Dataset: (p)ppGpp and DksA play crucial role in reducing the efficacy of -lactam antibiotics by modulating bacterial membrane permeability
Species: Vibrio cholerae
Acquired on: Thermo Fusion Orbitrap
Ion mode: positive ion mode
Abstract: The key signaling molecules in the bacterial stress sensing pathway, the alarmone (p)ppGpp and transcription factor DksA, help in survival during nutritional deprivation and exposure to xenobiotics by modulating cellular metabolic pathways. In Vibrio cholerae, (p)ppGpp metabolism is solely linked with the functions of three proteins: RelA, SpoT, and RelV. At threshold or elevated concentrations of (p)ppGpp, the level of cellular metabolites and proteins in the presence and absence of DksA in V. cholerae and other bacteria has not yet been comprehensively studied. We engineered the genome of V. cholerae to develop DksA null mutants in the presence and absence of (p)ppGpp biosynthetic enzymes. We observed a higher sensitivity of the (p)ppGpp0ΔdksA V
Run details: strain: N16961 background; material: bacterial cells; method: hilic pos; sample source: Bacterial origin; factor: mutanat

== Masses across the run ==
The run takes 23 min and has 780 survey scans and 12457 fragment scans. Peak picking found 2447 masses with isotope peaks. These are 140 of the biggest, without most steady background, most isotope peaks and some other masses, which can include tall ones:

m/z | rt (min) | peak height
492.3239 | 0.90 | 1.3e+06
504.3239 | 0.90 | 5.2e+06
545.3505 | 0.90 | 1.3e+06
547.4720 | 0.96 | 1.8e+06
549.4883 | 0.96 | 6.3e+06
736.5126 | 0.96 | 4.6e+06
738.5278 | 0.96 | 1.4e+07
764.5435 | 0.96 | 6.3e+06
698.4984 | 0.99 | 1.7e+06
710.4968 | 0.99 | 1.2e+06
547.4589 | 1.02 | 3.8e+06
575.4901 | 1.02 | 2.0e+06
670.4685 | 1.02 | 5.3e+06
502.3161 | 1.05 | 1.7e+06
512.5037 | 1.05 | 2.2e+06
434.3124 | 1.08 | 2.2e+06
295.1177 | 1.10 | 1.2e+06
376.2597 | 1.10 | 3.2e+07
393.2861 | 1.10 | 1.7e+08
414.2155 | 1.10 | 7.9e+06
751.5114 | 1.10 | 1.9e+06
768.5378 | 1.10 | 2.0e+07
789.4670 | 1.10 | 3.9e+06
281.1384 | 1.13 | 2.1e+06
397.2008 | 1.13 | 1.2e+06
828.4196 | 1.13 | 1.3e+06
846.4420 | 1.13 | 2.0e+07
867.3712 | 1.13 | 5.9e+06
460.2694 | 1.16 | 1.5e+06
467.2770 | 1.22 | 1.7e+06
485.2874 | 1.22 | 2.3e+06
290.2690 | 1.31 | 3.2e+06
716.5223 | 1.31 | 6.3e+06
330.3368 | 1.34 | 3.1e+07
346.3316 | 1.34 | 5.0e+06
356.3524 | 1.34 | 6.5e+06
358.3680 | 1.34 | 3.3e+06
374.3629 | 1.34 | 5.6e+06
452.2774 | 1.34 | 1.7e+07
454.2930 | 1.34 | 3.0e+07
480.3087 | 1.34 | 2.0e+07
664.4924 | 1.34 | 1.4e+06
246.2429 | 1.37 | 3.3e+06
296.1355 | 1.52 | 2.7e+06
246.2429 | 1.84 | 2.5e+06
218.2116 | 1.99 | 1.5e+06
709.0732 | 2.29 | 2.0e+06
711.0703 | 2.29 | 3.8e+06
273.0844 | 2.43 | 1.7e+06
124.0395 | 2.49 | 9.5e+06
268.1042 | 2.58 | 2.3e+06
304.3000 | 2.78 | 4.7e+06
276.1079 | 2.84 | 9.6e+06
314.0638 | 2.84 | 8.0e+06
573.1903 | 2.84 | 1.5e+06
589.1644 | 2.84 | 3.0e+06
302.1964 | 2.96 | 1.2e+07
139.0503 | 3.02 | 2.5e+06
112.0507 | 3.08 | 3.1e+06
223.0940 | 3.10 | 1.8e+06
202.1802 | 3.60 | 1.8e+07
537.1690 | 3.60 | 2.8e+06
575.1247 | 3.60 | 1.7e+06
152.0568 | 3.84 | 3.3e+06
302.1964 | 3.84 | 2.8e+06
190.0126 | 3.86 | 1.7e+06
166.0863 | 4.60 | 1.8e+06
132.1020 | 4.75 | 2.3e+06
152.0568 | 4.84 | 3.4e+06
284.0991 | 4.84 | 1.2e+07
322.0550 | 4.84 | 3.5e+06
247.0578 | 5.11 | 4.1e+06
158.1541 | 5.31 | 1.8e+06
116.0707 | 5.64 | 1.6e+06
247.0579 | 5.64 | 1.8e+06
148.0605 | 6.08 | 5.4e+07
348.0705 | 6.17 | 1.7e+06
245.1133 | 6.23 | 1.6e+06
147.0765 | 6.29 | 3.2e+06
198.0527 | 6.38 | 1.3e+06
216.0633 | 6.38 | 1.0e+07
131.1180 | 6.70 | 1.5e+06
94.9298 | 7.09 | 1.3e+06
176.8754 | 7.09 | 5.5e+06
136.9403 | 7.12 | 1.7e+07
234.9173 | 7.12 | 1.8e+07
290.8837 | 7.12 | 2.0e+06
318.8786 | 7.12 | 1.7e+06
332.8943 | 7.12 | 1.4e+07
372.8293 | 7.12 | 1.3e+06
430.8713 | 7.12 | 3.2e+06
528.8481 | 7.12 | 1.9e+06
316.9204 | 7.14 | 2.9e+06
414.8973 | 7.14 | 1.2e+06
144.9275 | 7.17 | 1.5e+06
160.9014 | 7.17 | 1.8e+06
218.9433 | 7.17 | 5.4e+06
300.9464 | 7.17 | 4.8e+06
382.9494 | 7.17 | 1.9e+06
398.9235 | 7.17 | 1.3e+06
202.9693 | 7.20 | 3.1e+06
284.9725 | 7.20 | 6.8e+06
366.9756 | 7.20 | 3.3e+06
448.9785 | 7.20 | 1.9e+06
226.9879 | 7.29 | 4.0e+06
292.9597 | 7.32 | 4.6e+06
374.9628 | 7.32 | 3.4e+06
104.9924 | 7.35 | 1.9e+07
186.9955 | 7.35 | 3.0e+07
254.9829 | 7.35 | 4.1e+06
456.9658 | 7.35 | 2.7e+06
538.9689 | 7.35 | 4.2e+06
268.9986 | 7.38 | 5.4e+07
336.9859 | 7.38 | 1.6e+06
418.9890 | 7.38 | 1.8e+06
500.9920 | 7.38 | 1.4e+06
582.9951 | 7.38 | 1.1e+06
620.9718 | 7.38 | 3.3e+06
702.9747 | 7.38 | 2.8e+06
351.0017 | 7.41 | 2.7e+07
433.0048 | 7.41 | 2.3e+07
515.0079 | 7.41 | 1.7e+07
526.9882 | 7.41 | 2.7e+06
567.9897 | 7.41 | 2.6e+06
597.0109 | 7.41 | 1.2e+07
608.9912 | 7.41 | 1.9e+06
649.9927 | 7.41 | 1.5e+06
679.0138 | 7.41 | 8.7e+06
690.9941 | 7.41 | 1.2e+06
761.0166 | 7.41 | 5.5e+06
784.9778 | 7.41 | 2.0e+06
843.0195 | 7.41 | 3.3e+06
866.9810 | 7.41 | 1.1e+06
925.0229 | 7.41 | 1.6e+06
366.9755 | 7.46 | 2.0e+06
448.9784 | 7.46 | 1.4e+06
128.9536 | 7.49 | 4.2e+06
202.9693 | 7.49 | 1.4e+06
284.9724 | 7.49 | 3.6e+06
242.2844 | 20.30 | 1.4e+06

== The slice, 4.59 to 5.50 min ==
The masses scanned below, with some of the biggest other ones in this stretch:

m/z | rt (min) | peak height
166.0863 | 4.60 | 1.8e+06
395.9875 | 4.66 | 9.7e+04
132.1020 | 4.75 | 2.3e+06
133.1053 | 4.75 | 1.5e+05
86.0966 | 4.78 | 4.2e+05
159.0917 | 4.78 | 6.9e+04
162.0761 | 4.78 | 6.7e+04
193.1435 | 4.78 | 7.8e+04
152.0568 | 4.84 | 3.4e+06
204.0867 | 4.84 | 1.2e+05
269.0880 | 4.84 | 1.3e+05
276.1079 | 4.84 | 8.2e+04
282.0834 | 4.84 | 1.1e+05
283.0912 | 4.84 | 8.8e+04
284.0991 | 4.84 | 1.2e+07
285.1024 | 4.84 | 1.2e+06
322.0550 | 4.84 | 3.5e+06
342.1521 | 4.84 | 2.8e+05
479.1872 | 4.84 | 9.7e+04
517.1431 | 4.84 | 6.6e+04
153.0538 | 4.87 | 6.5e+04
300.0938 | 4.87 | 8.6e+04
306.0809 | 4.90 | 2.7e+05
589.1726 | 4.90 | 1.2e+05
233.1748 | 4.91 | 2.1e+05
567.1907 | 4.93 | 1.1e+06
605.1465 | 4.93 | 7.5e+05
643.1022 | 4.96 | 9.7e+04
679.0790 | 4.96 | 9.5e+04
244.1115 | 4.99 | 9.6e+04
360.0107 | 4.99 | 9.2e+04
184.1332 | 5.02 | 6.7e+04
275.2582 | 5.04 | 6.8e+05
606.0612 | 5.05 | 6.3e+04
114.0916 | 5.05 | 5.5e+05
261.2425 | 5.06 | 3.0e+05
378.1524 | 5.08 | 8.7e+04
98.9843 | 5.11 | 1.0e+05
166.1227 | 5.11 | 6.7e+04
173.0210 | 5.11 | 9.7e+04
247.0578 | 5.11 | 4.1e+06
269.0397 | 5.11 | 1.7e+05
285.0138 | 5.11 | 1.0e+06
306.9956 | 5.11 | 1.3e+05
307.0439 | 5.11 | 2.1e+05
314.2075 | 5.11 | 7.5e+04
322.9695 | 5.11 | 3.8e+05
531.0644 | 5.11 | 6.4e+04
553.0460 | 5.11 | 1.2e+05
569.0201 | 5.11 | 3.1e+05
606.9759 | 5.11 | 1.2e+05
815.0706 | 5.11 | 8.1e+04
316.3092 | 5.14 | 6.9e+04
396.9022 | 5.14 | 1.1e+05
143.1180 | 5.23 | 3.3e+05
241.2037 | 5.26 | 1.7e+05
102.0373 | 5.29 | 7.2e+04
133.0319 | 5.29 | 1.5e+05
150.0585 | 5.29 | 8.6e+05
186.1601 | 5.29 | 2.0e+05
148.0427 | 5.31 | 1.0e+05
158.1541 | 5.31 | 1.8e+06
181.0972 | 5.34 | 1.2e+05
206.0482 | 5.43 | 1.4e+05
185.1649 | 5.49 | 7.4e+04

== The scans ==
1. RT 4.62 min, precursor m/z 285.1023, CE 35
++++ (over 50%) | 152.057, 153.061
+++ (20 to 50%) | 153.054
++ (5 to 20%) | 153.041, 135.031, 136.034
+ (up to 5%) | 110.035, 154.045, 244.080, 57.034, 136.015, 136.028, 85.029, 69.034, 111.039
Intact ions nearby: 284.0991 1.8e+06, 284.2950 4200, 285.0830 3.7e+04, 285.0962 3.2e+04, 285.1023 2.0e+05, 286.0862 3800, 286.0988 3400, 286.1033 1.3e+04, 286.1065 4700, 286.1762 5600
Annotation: C10H14N5O5+; most likely C10H13N5O5 as [M+H]+. No structure assigned. What was isolated is the M+1 isotope of that ion. Estimated probability 0.91.

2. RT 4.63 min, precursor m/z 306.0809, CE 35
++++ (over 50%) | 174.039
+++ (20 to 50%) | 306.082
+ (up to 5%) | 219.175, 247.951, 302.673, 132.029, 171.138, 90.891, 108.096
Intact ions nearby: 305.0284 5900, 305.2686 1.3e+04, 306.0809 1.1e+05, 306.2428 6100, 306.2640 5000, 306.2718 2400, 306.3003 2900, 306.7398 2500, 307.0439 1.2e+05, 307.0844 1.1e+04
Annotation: Tentatively Guanosine, Nc1nc2c(ncn2C2OC(CO)C(O)C2O)c(=O)[nH]1 (C10H13N5O5, [M+Na]+). Estimated probability 0.61.
Ranked candidates for C10H13N5O5 [M+Na]+:
  Guanosine, Nc1nc2c(ncn2C2OC(CO)C(O)C2O)c(=O)[nH]1 (0.61)
  none of these (0.39)
Peaks:
  306.082: C10H13N5NaO5+ precursor
  174.039: C5H5N5NaO+

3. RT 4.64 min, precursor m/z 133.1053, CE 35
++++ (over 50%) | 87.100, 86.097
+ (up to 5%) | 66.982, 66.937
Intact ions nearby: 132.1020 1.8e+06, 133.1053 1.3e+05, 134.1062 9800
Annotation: Composition C6H14NO2+; not identified further. What was isolated is the M+1 isotope of that ion.

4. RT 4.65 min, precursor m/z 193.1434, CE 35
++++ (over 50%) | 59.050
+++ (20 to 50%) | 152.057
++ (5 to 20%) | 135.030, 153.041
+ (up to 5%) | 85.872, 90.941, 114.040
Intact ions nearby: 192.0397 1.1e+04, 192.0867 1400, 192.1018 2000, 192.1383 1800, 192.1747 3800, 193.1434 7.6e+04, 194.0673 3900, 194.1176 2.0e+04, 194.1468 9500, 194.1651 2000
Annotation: C9H21O4+; most likely C9H20O4 as [M+H]+. No structure assigned. Estimated probability 0.83. Class: Organooxygen compounds.
Ranked candidates for C9H20O4 [M+H]+:
  2-[2-(2-hydroxypropoxy)propoxy]propan-1-ol, CC(O)COC(C)COC(C)CO (0.09)
  1-[2-(2-hydroxypropoxy)propoxy]propan-2-ol, CC(O)COCC(C)OCC(C)O (0.04)
  none of these (0.87)
Peaks:
  59.050: C3H7O+

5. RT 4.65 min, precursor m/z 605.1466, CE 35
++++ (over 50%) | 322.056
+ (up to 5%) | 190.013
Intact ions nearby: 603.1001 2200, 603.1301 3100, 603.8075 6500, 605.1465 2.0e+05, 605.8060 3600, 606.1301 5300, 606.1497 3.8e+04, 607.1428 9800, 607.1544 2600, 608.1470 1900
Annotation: Appears at about the same time as scan 2, and together they fit one molecule, C10H13N5O5, as [M+Na]+ there and [2M+K]+ here. The ion is then C20H26KN10O10+.

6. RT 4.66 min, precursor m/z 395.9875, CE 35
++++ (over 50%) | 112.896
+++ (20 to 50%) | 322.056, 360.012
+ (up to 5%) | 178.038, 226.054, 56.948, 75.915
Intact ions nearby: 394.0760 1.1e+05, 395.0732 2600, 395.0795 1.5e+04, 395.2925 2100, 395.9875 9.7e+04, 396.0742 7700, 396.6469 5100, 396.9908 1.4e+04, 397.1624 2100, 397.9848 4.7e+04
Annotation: Likely inorganic or metal-containing ion. A better scan would help confirm this. Estimated probability 0.78.

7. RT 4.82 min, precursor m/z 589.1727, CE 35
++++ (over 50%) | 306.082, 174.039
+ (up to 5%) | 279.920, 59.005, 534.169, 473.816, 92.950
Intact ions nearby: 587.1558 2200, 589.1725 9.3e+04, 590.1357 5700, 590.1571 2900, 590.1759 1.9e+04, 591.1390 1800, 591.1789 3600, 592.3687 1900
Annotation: Elutes with scan 2, and the two masses fit one molecule, C10H13N5O5, as [M+Na]+ there and [2M+Na]+ here. [2M+Na]+ of C10H13N5O5; a weak lead is Guanosine, Nc1nc2c(ncn2C2OC(CO)C(O)C2O)c(=O)[nH]1 or something close to it. This ion alone may not settle the call. Estimated probability 0.57.
Peaks:
  174.039: C5H5N5NaO+

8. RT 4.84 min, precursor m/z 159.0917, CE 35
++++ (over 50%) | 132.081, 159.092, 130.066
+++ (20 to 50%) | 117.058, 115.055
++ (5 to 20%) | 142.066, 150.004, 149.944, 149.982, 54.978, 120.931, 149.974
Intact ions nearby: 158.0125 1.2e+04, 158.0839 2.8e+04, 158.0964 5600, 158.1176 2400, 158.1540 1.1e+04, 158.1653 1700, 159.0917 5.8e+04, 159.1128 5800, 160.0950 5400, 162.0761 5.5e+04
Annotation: C10H11N2+; most likely C10H10N2 as [M+H]+. No structure assigned. Estimated probability 0.78.
Ranked candidates for C10H10N2 [M+H]+:
  1,2,3,4-tetrahydropyrrolo[2,3-b]indole, c1ccc2c3c([nH]c2c1)NCC3 (0.14)
  none of these (0.86)
Peaks:
  159.092: C10H11N2+ precursor
  142.066: C10H8N+ (NH3 lost)
  132.081: C9H10N+ (HCN lost)
  130.066: C9H8N+ (CH3N lost)
  117.058: C8H7N+•
  115.055: C9H7+ (CH4N2 lost)

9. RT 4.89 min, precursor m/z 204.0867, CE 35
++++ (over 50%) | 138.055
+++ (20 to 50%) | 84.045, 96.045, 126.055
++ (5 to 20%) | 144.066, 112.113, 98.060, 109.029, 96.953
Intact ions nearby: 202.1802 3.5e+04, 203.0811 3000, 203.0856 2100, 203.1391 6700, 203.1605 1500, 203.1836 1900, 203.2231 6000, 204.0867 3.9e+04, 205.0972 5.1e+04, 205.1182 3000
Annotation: Level 2: N-acetylglucosamine | C8H15NO6 | [M+H-H2O]+ | CC(O)=NC1C(O)OC(CO)C(O)C1O Ambiguous: N-Acetyl-D-Mannosamine (CC(=O)NC(C=O)C(O)C(O)C(O)CO) fits too.
Peaks:
  144.066: C6H10NO3+ (C2H4O2 lost)
  138.055: C7H8NO2+
  126.055: C6H8NO2+ (C2H6O3 lost)
  109.029: C6H5O2+
  98.060: C5H8NO+
  96.045: C5H6NO+
  84.045: C4H6NO+

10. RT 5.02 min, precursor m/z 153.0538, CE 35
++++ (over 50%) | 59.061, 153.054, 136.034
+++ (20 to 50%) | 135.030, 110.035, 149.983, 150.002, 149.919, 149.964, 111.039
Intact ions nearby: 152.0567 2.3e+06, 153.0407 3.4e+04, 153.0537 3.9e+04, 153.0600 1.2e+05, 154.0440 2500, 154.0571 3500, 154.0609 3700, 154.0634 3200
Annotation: Unassigned. The spectrum may be mixed.

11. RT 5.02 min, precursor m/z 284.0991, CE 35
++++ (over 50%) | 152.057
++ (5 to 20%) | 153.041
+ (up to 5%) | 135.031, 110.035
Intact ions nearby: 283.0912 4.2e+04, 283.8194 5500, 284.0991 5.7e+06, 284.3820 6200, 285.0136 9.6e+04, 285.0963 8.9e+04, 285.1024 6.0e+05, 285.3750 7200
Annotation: This mass peaks at the same time as that of scan 2, and together they fit one molecule, C10H13N5O5, as [M+Na]+ there and [M+H]+ here. So this ion is probably C10H14N5O5+.
Ranked candidates for C10H13N5O5 [M+H]+:
  Guanosine, Nc1nc2c(ncn2C2OC(CO)C(O)C2O)c(=O)[nH]1 (0.43)
  none of these (0.57)
Peaks:
  153.041: C5H5N4O2+
  152.057: C5H6N5O+
  135.031: C5H3N4O+

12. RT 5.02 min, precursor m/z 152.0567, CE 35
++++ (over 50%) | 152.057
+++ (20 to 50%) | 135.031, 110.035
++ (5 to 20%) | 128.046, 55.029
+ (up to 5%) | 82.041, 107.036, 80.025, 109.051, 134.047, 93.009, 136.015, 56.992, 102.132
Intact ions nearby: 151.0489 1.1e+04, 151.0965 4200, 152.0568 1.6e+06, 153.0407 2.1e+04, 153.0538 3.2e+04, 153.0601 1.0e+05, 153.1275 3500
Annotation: [M+H]+ of guanine (C5H5N5O); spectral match. Nc1nc2nc[nH]c2c(=O)[nH]1.
Peaks:
  152.057: C5H6N5O+ precursor
  135.031: C5H3N4O+ (NH3 lost)
  134.047: C5H4N5+ (H2O lost)
  110.035: C4H4N3O+ (CH2N2 lost)
  109.051: C4H5N4+ (HNCO lost)

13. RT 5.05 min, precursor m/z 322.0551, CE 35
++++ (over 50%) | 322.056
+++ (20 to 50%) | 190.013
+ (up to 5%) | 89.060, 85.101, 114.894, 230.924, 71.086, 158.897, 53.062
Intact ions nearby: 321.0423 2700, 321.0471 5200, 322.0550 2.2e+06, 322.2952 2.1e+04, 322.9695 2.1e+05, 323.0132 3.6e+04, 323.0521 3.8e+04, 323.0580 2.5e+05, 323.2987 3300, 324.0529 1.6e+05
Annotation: This mass peaks at the same time as that of scan 2, and together they fit one molecule, C10H13N5O5, as [M+Na]+ there and [M+K]+ here. That would make the ion C10H13KN5O5+.
Peaks:
  322.056: C10H13KN5O5+ precursor
  190.013: C5H5KN5O+
  89.060: C4H9O2+
  71.086: C5H11+

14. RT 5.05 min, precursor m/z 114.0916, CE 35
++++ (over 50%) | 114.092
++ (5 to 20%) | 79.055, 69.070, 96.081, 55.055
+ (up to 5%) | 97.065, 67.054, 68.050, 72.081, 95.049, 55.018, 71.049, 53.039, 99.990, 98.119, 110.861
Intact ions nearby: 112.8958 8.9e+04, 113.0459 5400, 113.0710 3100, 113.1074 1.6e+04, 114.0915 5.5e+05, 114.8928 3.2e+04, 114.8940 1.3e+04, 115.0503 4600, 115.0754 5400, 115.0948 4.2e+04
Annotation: Composition C6H12NO+; not identified further. Estimated probability 1.00.
Peaks:
  114.092: C6H12NO+ precursor
  97.065: C6H9O+ (NH3 lost)
  96.081: C6H10N+ (H2O lost)
  79.055: C6H7+ (H2O + NH3 lost)
  72.081: C4H10N+ (C2H2O lost)
  71.049: C4H7O+ (C2H5N lost)
  69.070: C5H9+ (CH3NO lost)
  68.050: C4H6N+ (C2H6O lost)
  67.054: C5H7+ (CH5NO lost)
  55.055: C4H7+ (C2H5NO lost)
  55.018: C3H3O+ (C3H9N lost)
  53.039: C4H5+ (C2H7NO lost)

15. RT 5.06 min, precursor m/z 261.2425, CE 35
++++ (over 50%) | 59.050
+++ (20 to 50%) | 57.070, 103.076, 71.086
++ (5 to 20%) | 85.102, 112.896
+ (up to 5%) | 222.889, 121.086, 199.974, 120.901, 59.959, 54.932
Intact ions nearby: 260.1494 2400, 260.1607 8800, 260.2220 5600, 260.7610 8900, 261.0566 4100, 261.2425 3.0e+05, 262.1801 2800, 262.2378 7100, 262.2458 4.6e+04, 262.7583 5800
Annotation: C15H33O3+; most likely C15H32O3 as [M+H]+. No structure assigned. Estimated probability 0.97. Class: Organooxygen compounds.
Ranked candidates for C15H32O3 [M+H]+:
  1-[2-(2-methoxyethoxy)ethoxy]decane, CCCCCCCCCCOCCOCCOC (0.45)
  none of these (0.55)
Peaks:
  103.076: C5H11O2+
  85.102: C6H13+
  71.086: C5H11+
  59.050: C3H7O+
  57.070: C4H9+

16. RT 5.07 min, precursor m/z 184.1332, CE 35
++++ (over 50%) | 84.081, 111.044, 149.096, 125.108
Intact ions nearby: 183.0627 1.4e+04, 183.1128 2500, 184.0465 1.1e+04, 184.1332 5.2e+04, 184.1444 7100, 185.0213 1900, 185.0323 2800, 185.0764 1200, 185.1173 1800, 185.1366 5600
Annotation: Composition C10H18NO2+; not identified further. Estimated probability 0.98.
Peaks:
  149.096: C10H13O+ (H2O + NH3 lost)
  111.044: C6H7O2+ (C4H11N lost)
  84.081: C5H10N+

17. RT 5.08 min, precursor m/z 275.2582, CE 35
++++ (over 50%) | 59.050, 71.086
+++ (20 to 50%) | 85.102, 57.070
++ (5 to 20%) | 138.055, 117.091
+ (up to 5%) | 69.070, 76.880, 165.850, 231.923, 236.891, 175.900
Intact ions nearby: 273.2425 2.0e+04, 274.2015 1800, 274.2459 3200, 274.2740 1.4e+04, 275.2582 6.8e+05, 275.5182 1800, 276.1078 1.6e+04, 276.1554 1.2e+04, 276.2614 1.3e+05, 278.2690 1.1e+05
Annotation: C16H35O3+; most likely C16H34O3 as [M+H]+. No structure assigned. Estimated probability 0.99.
Ranked candidates for C16H34O3 [M+H]+:
  1-(1-decoxypropan-2-yloxy)propan-2-ol, CCCCCCCCCCOCC(C)OCC(C)O (0.11)
  CC(C)CCCC(C)CCOCC(C)OCC(C)O (in silico) (0.08)
  none of these (0.81)
Peaks:
  117.091: C6H13O2+
  85.102: C6H13+
  71.086: C5H11+
  69.070: C5H9+
  59.050: C3H7O+
  57.070: C4H9+

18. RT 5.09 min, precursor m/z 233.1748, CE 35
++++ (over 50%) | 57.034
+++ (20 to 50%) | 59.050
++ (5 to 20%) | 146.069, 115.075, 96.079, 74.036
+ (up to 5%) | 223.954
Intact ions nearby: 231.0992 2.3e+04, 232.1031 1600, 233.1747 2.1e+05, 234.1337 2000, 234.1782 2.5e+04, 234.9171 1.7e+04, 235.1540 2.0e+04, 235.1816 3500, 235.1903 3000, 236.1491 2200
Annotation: Composition C12H25O4+; not identified further. Estimated probability 0.98.
Ranked candidates:
  C=CCOCC(C)OCC(C)OCC(C)O as [M+H]+ (0.05)
  Tetrapropylene glycol, CC(O)COC(C)COC(C)COC(C)CO as [M+H-H2O]+ (0.05)
  none of these (0.90)
Peaks:
  115.075: C6H11O2+
  59.050: C3H7O+
  57.034: C3H5O+

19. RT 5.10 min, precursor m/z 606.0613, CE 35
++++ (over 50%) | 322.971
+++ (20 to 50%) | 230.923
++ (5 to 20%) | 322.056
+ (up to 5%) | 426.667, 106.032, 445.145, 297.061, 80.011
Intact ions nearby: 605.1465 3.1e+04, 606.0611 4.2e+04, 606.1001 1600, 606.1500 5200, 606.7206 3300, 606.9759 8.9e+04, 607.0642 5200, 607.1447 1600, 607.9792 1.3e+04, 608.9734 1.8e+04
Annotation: Likely inorganic or metal-containing ion. Estimated probability 0.65.

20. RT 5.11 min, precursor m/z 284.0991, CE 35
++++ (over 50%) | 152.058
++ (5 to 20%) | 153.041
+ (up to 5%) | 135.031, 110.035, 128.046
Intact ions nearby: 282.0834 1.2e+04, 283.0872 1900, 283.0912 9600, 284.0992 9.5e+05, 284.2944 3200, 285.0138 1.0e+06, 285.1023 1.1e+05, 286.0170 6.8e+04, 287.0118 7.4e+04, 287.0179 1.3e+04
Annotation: This mass peaks at the same time as that of scan 2, and together they fit one molecule, C10H13N5O5, as [M+Na]+ there and [M+H]+ here. So this ion is probably C10H14N5O5+.
Ranked candidates for C10H13N5O5 [M+H]+:
  Guanosine, Nc1nc2c(ncn2C2OC(CO)C(O)C2O)c(=O)[nH]1 (0.43)
  none of these (0.57)
Peaks:
  153.041: C5H5N4O2+
  152.058: C5H6N5O+

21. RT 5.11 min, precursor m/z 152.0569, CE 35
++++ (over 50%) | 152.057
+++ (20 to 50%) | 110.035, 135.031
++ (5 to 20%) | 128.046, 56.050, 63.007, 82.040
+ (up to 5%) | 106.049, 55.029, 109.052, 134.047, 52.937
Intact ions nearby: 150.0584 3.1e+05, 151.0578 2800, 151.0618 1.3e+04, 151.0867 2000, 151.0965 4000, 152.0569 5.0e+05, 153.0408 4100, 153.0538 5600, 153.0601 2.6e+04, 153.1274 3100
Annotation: Composition C5H6N5O+; not identified further. Estimated probability 1.00.
Peaks:
  152.057: C5H6N5O+ precursor
  135.031: C5H3N4O+ (NH3 lost)
  134.047: C5H4N5+ (H2O lost)
  110.035: C4H4N3O+ (CH2N2 lost)
  109.052: C4H5N4+ (HNCO lost)
  82.040: C3H4N3+ (C2H2N2O lost)
  56.050: C3H6N+ (C2N4O lost)
  55.029: C2H3N2+ (C3H3N3O lost)

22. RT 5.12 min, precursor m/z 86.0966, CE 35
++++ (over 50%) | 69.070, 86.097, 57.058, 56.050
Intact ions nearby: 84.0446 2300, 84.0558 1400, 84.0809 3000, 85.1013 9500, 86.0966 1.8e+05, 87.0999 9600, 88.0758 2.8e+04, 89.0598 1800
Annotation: C5H12N+; most likely C5H11N as [M+H]+. No structure assigned. Estimated probability 0.91.
Ranked candidates for C5H11N [M+H]+:
  pentan-2-imine, CCCC(C)=N (0.06)
  2-methylbutan-1-imine, CCC(C)C=N (0.06)
  none of these (0.88)
Peaks:
  86.097: C5H12N+ precursor
  69.070: C5H9+ (NH3 lost)
  56.050: C3H6N+ (C2H6 lost)

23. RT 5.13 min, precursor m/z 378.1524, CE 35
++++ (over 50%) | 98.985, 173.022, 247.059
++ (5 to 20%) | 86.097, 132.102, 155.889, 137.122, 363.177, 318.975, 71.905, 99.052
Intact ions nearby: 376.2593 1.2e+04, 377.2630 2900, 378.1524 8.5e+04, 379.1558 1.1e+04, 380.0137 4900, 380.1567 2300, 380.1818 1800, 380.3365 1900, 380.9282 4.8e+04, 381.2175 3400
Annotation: Tentative formulas, best first: C12H29NO10P+, score 0.61; C17H25NNaO7+, score 0.34. Assuming C12H29NO10P+: assigned product ions: 247.059 C6H16O8P+, 173.022 C3H10O6P+, 132.102 C6H14NO2+, 98.985 H4O4P+, 86.097 C5H12N+.

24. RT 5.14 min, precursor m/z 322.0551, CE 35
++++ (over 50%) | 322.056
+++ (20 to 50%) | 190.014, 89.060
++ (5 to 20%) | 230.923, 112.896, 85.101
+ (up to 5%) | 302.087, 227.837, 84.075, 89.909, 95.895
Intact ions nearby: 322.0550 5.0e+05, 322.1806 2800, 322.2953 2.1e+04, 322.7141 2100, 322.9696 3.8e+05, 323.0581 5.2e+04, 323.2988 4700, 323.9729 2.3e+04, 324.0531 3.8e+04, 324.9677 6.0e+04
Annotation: This mass peaks at the same time as that of scan 2, and the two masses fit one molecule, C10H13N5O5, as [M+Na]+ there and [M+K]+ here. So this ion is probably C10H13KN5O5+.
Peaks:
  322.056: C10H13KN5O5+ precursor
  190.014: C5H5KN5O+
  89.060: C4H9O2+

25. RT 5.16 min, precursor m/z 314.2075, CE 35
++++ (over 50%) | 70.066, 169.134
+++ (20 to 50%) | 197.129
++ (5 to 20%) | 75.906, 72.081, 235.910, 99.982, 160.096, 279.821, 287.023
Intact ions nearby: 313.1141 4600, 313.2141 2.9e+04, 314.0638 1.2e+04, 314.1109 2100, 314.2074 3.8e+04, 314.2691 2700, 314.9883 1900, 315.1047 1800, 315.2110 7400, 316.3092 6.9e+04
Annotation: C15H28N3O4+; most likely C15H27N3O4 as [M+H]+. No structure assigned. Estimated probability 0.95.
Ranked candidates for C15H27N3O4 [M+H]+:
  Pro-Val-Val, CC(C)C(NC(=O)C(NC(=O)C1CCCN1)C(C)C)C(=O)O (0.48)
  none of these (0.52)
Peaks:
  197.129: C10H17N2O2+
  169.134: C9H17N2O+
  72.081: C4H10N+
  70.066: C4H8N+

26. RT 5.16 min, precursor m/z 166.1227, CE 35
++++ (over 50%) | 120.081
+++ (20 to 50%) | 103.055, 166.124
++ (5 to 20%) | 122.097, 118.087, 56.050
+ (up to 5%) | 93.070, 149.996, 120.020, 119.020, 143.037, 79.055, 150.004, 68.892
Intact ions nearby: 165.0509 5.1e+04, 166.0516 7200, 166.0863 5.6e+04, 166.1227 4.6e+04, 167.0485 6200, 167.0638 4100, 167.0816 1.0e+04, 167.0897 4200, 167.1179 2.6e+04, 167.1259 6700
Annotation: Composition C10H16NO+; not identified further. Estimated probability 1.00.
Peaks:
  166.124: C10H16NO+ precursor
  122.097: C8H12N+ (C2H4O lost)
  120.081: C8H10N+ (C2H6O lost)
  103.055: C8H7+
  93.070: C7H9+ (C3H7NO lost)
  56.050: C3H6N+

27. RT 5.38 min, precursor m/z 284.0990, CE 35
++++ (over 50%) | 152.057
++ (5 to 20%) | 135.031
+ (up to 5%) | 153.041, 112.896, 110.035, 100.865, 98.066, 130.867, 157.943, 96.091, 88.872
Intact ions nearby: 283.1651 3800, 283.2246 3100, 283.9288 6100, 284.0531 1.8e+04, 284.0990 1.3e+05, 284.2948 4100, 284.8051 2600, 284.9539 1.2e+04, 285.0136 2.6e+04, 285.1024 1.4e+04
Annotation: This mass peaks at the same time as that of scan 2, and together they fit one molecule, C10H13N5O5, as [M+Na]+ there and [M+H]+ here. So this ion is probably C10H14N5O5+.
Ranked candidates for C10H13N5O5 [M+H]+:
  Guanosine, Nc1nc2c(ncn2C2OC(CO)C(O)C2O)c(=O)[nH]1 (0.43)
  none of these (0.57)
Peaks:
  153.041: C5H5N4O2+
  152.057: C5H6N5O+
  135.031: C5H3N4O+

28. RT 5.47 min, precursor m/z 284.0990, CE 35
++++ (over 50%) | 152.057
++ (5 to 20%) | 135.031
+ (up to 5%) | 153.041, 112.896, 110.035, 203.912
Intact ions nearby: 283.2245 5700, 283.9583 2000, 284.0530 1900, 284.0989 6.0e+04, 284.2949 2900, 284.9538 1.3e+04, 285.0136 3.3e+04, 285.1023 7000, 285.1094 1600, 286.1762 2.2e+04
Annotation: This mass peaks at the same time as that of scan 2, and the two masses fit one molecule, C10H13N5O5, as [M+Na]+ there and [M+H]+ here. The ion is then C10H14N5O5+.
Ranked candidates for C10H13N5O5 [M+H]+:
  Guanosine, Nc1nc2c(ncn2C2OC(CO)C(O)C2O)c(=O)[nH]1 (0.43)
  none of these (0.57)
Peaks:
  153.041: C5H5N4O2+
  152.057: C5H6N5O+
  135.031: C5H3N4O+

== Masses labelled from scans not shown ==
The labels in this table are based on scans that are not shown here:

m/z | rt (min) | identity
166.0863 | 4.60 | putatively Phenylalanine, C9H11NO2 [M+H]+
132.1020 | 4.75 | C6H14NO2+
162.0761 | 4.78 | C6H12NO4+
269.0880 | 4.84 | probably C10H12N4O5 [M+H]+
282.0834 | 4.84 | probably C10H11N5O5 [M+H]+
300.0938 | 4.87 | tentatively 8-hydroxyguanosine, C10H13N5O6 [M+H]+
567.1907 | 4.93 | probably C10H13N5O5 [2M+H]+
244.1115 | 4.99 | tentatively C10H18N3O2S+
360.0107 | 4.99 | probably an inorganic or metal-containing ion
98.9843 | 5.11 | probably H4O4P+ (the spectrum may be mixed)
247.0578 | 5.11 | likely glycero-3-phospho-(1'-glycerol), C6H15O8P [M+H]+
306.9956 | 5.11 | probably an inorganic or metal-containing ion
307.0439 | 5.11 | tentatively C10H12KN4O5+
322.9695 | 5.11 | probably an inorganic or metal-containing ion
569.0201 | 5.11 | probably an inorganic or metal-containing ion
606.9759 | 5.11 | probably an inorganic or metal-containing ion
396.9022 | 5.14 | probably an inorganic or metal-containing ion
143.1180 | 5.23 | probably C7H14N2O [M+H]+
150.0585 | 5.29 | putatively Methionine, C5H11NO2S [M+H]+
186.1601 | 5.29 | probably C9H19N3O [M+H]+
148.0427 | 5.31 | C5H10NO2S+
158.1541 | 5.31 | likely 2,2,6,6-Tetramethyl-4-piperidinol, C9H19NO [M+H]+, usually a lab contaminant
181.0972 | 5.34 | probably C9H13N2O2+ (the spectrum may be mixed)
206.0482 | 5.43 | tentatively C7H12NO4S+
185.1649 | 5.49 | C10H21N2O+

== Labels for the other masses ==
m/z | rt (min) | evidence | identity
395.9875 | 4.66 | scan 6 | probably an inorganic or metal-containing ion
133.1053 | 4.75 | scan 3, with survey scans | probably an isotope peak of 132.1020
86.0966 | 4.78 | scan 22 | probably C5H11N [M+H]+
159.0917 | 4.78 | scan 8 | probably C10H10N2 [M+H]+
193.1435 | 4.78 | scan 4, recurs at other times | probably C9H20O4 [M+H]+ (perhaps background, or a peak's tail)
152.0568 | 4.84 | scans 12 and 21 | putatively guanine, C5H5N5O [M+H]+
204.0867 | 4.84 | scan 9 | putatively N-acetylglucosamine or an isomer, C8H15NO6 [M+H-H2O]+
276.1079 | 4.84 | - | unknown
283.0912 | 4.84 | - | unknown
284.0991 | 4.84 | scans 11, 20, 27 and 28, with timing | probably [M+H]+ of the molecule that gives 306.0809 (tentatively Guanosine)
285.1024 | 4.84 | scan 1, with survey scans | probably an isotope peak of 284.0991
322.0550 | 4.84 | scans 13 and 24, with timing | probably [M+K]+ of the molecule that gives 306.0809 (tentatively Guanosine)
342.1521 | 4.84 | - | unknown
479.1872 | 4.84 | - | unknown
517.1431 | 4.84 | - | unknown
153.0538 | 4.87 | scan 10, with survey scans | probably an isotope peak of 152.0568
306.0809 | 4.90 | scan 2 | tentatively Guanosine, C10H13N5O5 [M+Na]+
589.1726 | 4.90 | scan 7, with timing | probably [2M+Na]+ of the molecule that gives 306.0809 (tentatively Guanosine)
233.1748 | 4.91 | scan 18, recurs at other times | C12H25O4+ (perhaps background, or a peak's tail)
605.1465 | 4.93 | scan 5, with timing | probably [2M+K]+ of the molecule that gives 306.0809 (tentatively Guanosine)
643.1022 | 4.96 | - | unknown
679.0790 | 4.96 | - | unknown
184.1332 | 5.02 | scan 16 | C10H18NO2+
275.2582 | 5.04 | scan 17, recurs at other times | probably C16H34O3 [M+H]+ (perhaps background, or a peak's tail)
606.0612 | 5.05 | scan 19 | probably an inorganic or metal-containing ion
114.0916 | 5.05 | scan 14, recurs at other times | C6H12NO+ (perhaps background, or a peak's tail)
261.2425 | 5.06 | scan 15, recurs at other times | probably C15H32O3 [M+H]+ (perhaps background, or a peak's tail)
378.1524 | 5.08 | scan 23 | unknown
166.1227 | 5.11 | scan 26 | C10H16NO+
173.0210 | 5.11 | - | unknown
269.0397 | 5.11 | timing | probably [M+Na]+ of the molecule that gives 247.0578 (likely glycero-3-phospho-(1'-glycerol))
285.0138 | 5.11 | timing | probably [M+K]+ of the molecule that gives 247.0578 (likely glycero-3-phospho-(1'-glycerol))
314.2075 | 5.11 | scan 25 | probably C15H27N3O4 [M+H]+
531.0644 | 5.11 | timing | probably [2M+K]+ of the molecule that gives 247.0578 (likely glycero-3-phospho-(1'-glycerol))
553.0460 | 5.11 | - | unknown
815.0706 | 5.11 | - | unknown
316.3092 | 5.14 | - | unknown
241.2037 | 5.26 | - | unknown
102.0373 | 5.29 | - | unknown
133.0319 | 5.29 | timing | probably [M+H-NH3]+ of the molecule that gives 150.0585 (putatively Methionine)

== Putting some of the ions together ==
- At 4.90 min, 5 masses probably come from one molecule, tentatively Guanosine (C10H13N5O5): 306.0809 [M+Na]+, 284.0991 [M+H]+, 322.0550 [M+K]+, 589.1726 [2M+Na]+ and 605.1465 [2M+K]+.
- At 5.11 min, 4 masses probably come from one molecule, likely glycero-3-phospho-(1'-glycerol) (C6H15O8P): 247.0578 [M+H]+, 269.0397 [M+Na]+, 285.0138 [M+K]+ and 531.0644 [2M+K]+.
- At 5.29 min, 2 masses probably come from one molecule, putatively Methionine (C5H11NO2S): 150.0585 [M+H]+ and 133.0319 [M+H-NH3]+.